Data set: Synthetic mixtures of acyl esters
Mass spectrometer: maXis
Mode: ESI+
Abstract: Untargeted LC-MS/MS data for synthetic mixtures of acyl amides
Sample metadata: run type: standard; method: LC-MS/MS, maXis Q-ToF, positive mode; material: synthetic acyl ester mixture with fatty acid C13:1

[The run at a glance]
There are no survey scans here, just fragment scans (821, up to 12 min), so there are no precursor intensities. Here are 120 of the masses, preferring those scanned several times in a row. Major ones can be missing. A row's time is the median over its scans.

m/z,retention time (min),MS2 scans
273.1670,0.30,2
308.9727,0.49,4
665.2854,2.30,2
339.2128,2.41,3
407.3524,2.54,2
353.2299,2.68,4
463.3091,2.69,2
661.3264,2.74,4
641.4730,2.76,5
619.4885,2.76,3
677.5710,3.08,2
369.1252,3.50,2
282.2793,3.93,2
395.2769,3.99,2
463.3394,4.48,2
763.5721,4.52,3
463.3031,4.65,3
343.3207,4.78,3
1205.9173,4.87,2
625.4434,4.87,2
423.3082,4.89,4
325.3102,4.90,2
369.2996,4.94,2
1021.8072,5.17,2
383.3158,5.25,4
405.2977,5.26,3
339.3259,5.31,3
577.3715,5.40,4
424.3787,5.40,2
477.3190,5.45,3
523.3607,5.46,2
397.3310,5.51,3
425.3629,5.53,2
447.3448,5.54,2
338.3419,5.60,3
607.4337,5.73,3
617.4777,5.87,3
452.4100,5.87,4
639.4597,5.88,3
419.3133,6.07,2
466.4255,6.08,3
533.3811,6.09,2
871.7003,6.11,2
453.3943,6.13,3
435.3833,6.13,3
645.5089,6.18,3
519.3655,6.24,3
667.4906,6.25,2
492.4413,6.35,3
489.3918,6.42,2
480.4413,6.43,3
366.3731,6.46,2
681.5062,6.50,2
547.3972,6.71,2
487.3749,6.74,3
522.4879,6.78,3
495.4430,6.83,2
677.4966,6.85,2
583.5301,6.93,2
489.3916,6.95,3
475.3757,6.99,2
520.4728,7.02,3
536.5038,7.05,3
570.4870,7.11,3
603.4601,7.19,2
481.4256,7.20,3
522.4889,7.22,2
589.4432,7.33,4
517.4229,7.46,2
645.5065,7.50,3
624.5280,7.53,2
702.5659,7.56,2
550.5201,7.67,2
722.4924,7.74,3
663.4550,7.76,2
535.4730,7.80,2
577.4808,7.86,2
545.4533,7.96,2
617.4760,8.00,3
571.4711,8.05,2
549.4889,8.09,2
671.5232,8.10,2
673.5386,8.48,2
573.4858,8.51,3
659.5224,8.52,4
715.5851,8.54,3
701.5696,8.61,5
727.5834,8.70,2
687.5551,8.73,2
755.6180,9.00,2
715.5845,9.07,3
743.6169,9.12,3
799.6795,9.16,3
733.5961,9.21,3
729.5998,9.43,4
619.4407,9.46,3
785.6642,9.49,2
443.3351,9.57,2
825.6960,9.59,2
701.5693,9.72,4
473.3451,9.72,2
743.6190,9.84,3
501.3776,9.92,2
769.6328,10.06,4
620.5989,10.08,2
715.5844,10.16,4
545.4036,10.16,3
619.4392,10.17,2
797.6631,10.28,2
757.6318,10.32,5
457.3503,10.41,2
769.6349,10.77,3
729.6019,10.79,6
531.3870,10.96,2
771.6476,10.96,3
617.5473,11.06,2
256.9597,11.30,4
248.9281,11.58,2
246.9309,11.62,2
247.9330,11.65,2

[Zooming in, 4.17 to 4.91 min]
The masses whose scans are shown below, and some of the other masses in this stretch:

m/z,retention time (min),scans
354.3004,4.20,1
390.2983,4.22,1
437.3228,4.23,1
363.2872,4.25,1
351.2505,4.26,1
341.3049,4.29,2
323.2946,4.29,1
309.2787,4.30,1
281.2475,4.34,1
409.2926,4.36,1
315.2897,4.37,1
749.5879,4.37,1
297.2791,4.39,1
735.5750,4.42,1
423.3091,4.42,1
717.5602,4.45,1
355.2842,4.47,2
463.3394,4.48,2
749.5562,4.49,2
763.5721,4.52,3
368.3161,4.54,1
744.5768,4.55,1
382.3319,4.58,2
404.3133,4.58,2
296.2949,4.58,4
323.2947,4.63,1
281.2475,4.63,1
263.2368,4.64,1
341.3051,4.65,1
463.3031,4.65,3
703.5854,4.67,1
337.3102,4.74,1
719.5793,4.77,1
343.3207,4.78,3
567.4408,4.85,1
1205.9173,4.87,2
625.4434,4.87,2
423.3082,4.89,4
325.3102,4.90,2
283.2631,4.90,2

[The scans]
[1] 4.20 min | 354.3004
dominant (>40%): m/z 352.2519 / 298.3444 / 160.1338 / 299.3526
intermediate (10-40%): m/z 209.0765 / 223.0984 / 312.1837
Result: Tentative composition C21H40NO3+.

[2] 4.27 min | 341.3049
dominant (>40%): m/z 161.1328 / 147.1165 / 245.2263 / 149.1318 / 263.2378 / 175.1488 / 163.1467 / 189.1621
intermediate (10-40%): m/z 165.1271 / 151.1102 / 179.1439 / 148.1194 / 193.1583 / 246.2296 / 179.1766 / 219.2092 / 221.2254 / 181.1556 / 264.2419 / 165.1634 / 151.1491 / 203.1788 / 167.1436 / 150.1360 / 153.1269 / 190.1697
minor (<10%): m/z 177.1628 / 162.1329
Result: Tentative composition C21H41O3+. This ion alone may not settle the call.

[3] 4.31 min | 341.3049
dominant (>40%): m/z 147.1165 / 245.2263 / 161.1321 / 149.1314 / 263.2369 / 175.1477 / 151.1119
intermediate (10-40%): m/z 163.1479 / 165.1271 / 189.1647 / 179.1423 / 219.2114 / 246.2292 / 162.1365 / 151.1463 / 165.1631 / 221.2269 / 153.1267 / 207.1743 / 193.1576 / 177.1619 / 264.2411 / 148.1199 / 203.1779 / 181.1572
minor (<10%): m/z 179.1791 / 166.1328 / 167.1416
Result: C21H41O3+; most likely C21H40O3 as [M+H]+. No structure assigned. (p = 1.00).
Chance of each structure for C21H40O3 [M+H]+: 12-propan-2-yloxyoctadec-9-enoic acid, CCCCCCC(CC=CCCCCCCCC(=O)O)OC(C)C (0.10); not listed (0.90)
Peak assignments: 147.1165 C11H15+; 149.1314 C11H17+; 151.1119 C10H15O+; 153.1267 C10H17O+ loss of C11H24O2; 161.1321 C12H17+; 163.1479 C12H19+; 165.1271 C11H17O+; 165.1631 C12H21+ loss of C9H20O3; 175.1477 C13H19+; 179.1423 C12H19O+; 179.1791 C13H23+ loss of C8H18O3; 221.2269 C16H29+ loss of C5H12O3; 245.2263 C18H29+; 263.2369 C18H31O+

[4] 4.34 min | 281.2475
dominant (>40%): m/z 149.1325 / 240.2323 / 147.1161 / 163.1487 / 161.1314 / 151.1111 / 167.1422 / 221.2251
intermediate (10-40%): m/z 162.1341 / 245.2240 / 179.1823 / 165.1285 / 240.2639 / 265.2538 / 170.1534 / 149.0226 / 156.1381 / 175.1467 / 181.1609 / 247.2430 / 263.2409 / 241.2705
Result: C18H33O2+; most likely C18H32O2 as [M+H]+. No structure assigned.

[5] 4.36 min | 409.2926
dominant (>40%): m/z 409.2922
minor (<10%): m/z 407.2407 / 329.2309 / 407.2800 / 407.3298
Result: The ion is C22H42NaO5+. This ion alone may not settle the call.

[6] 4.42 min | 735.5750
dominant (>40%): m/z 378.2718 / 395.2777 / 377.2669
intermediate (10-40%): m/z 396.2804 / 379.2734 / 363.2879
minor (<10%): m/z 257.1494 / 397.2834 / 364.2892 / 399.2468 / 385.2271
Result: Tentative composition C42H80NaO8+. (p = 0.66).
Peak assignments: 363.2879 C23H39O3+; 377.2669 C23H37O4+; 395.2777 C23H39O5+

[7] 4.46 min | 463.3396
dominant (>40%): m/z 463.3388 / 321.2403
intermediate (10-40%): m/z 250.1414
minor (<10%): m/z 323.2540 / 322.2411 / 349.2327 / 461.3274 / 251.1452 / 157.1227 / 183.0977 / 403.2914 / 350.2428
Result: Tentative composition C26H48NaO5+.

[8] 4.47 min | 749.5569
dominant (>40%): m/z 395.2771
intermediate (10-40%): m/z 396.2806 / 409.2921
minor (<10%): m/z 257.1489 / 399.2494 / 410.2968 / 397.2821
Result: Ranked ion formulas (unconfirmed): C41H79N2NaO6P+, score 0.13. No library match.

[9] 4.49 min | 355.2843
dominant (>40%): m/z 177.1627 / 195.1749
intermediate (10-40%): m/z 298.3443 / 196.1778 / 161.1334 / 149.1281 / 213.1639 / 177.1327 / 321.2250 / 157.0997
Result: [M+H]+ of C21H38O4; a weak lead is 3-[(Z)-dodec-5-enoyl]oxynonanoic acid, CCCCCCC=CCCCC(=O)OC(CCCCCC)CC(=O)O or something close to it. A better scan would help confirm this. (p = 0.66).
Peak assignments: 177.1627 C13H21+ loss of C8H18O4; 195.1749 C13H23O+ loss of C8H16O3

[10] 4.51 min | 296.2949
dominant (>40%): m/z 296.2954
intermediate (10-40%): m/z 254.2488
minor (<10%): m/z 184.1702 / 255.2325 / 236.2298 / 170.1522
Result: The ion is C19H38NO+. A better scan would help confirm this.

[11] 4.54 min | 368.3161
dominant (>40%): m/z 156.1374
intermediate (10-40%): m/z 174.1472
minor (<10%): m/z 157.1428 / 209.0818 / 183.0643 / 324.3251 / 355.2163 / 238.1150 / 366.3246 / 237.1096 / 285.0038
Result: Tentative composition C22H42NO3+. (p = 0.86).
Peak assignments: 156.1374 C9H18NO+; 324.3251 C21H42NO+ loss of CO2

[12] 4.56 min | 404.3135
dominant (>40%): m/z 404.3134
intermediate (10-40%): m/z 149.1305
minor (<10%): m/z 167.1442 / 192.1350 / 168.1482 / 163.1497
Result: The ion is C23H43NNaO3+. This ion alone may not settle the call.

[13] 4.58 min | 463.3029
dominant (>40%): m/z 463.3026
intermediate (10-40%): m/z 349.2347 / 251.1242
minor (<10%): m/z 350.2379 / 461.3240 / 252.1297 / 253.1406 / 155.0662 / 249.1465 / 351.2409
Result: C25H44NaO6+; most likely C25H44O6 as [M+Na]+. No structure assigned. (p = 0.88).
Peak assignments: 251.1242 C12H20NaO4+; 253.1406 C12H22NaO4+; 349.2347 C19H34NaO4+ loss of C6H10O2; 463.3026 precursor

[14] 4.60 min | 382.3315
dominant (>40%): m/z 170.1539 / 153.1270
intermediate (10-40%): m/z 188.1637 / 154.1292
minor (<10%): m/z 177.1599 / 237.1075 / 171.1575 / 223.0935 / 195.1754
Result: The ion is C23H44NO3+. (p = 0.99).
Peak assignments: 153.1270 C10H17O+; 170.1539 C10H20NO+; 188.1637 C10H22NO2+ loss of C13H22O

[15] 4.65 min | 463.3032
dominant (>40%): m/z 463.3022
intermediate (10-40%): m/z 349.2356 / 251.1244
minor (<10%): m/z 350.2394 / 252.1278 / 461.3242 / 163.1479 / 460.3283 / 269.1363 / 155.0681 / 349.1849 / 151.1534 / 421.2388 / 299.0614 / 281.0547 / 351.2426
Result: C25H44NaO6+; most likely C25H44O6 as [M+Na]+. No structure assigned. (p = 0.88).
Peak assignments: 155.0681 C6H12NaO3+; 163.1479 C12H19+; 251.1244 C12H20NaO4+; 269.1363 C12H22NaO5+ loss of C13H22O; 349.2356 C21H33O4+; 463.3022 precursor

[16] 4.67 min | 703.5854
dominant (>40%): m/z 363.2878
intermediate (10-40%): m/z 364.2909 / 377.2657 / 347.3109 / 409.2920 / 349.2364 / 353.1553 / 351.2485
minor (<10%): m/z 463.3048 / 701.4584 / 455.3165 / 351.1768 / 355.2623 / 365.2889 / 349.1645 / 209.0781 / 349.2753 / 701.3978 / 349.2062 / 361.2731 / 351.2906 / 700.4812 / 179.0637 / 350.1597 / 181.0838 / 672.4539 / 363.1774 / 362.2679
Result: Tentative composition C44H79O6+. (p = 0.74).
Peak assignments: 349.2364 C21H33O4+; 355.2623 C24H35O2+; 361.2731 C23H37O3+; 363.2878 C23H39O3+; 365.2889 C19H41O6+; 463.3048 C27H43O6+

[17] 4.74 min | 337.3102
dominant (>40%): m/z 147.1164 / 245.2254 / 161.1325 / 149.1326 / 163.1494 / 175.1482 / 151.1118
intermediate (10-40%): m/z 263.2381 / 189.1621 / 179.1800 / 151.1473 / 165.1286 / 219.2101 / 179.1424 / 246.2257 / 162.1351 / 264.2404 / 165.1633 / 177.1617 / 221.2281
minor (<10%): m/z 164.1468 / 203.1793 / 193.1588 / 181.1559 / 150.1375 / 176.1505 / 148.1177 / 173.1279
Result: C22H41O2+; most likely C22H40O2 as [M+H]+. No structure assigned. (p = 0.97).
Peak assignments: 147.1164 C11H15+; 149.1326 C11H17+ loss of C11H24O2; 151.1118 C10H15O+ loss of C12H26O; 151.1473 C11H19+ loss of C11H22O2; 161.1325 C12H17+; 165.1633 C12H21+ loss of C10H20O2; 175.1482 C13H19+; 179.1424 C12H19O+ loss of C10H22O; 193.1588 C13H21O+ loss of C9H20O; 219.2101 C16H27+ loss of C6H14O2

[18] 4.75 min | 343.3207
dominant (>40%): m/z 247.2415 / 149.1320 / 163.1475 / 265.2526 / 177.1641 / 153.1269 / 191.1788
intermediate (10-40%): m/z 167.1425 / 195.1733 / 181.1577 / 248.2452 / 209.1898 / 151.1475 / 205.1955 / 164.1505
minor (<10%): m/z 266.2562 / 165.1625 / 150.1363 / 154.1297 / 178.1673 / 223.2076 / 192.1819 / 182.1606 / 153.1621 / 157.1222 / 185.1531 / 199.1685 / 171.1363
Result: C21H43O3+; most likely C21H42O3 as [M+H]+. No structure assigned. (p = 0.99).
Peak assignments: 149.1320 C11H17+; 151.1475 C11H19+; 153.1269 C10H17O+; 157.1222 C9H17O2+ loss of C12H26O; 163.1475 C12H19+; 165.1625 C12H21+; 167.1425 C11H19O+; 177.1641 C13H21+; 181.1577 C12H21O+; 185.1531 C11H21O2+ loss of C10H22O; 199.1685 C12H23O2+ loss of C9H20O; 247.2415 C18H31+; 265.2526 C18H33O+

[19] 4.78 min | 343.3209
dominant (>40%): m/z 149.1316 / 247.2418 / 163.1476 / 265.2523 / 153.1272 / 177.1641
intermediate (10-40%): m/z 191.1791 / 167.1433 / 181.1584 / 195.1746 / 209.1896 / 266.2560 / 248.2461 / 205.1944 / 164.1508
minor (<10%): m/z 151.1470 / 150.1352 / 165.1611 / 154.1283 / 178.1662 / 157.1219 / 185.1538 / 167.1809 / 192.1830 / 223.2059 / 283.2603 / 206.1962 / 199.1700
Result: C21H43O3+; most likely C21H42O3 as [M+H]+. No structure assigned. (p = 0.99). Likely class: Fatty Acyls.
Peak assignments: 149.1316 C11H17+; 151.1470 C11H19+; 153.1272 C10H17O+; 157.1219 C9H17O2+ loss of C12H26O; 163.1476 C12H19+; 167.1433 C11H19O+; 177.1641 C13H21+; 181.1584 C12H21O+; 185.1538 C11H21O2+ loss of C10H22O; 247.2418 C18H31+; 265.2523 C18H33O+

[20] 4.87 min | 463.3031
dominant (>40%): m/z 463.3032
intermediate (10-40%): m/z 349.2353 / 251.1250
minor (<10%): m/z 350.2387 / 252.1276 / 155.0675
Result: C25H44NaO6+; most likely C25H44O6 as [M+Na]+. No structure assigned. (p = 0.88).
Peak assignments: 251.1250 C12H20NaO4+; 349.2353 C19H34NaO4+ loss of C6H10O2; 463.3032 precursor

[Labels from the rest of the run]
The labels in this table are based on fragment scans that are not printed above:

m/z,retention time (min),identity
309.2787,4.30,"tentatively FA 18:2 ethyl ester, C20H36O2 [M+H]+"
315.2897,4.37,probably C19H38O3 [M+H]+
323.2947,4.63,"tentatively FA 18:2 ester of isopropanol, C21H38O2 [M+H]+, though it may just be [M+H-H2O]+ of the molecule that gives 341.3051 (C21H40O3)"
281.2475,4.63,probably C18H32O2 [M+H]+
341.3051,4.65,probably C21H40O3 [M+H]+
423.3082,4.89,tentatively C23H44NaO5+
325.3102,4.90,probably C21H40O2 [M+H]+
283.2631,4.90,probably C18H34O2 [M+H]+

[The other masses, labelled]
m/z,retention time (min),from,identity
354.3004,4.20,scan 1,tentatively C21H40NO3+
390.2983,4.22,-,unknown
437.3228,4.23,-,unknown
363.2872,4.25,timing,probably [M+Na]+ of the molecule that gives 341.3049 (C21H40O3)
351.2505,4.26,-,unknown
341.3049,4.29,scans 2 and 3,probably C21H40O3 [M+H]+
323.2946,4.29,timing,probably [M+H-H2O]+ of the molecule that gives 341.3049 (C21H40O3)
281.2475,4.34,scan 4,probably C18H32O2 [M+H]+
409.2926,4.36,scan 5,probably C22H42NaO5+
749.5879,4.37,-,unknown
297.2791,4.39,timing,probably [M+H-H2O]+ of the molecule that gives 315.2897 (C19H38O3)
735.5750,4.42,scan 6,tentatively C42H80NaO8+
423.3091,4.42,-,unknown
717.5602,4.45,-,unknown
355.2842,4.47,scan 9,"tentatively 3-[(Z)-dodec-5-enoyl]oxynonanoic acid or an isomer, C21H38O4 [M+H]+"
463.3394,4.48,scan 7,tentatively C26H48NaO5+
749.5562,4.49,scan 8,unknown
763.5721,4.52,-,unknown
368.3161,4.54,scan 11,tentatively C22H42NO3+
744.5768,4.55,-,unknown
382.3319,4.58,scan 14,C23H44NO3+
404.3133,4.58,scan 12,probably C23H43NNaO3+
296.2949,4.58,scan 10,probably C19H38NO+
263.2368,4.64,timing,probably [M+H-H2O]+ of the molecule that gives 281.2475 (C18H32O2)
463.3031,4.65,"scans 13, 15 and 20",probably C25H44O6 [M+Na]+
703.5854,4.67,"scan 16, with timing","tentatively C44H79O6+, though it may just be [2M+Na]+ of the molecule that gives 341.3051 (C21H40O3)"
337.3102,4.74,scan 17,probably C22H40O2 [M+H]+
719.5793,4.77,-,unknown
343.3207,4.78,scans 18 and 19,probably C21H42O3 [M+H]+
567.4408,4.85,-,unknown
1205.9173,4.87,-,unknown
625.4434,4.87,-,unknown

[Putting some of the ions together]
- At 4.29 min, 3 masses probably come from one molecule, C21H40O3: 341.3049 [M+H]+, 363.2872 [M+Na]+ and 323.2946 [M+H-H2O]+.
- At 4.37 min, 2 masses probably come from one molecule, C19H38O3: 315.2897 [M+H]+ and 297.2791 [M+H-H2O]+.
- At 4.63 min, 2 masses probably come from one molecule, C18H32O2: 281.2475 [M+H]+ and 263.2368 [M+H-H2O]+.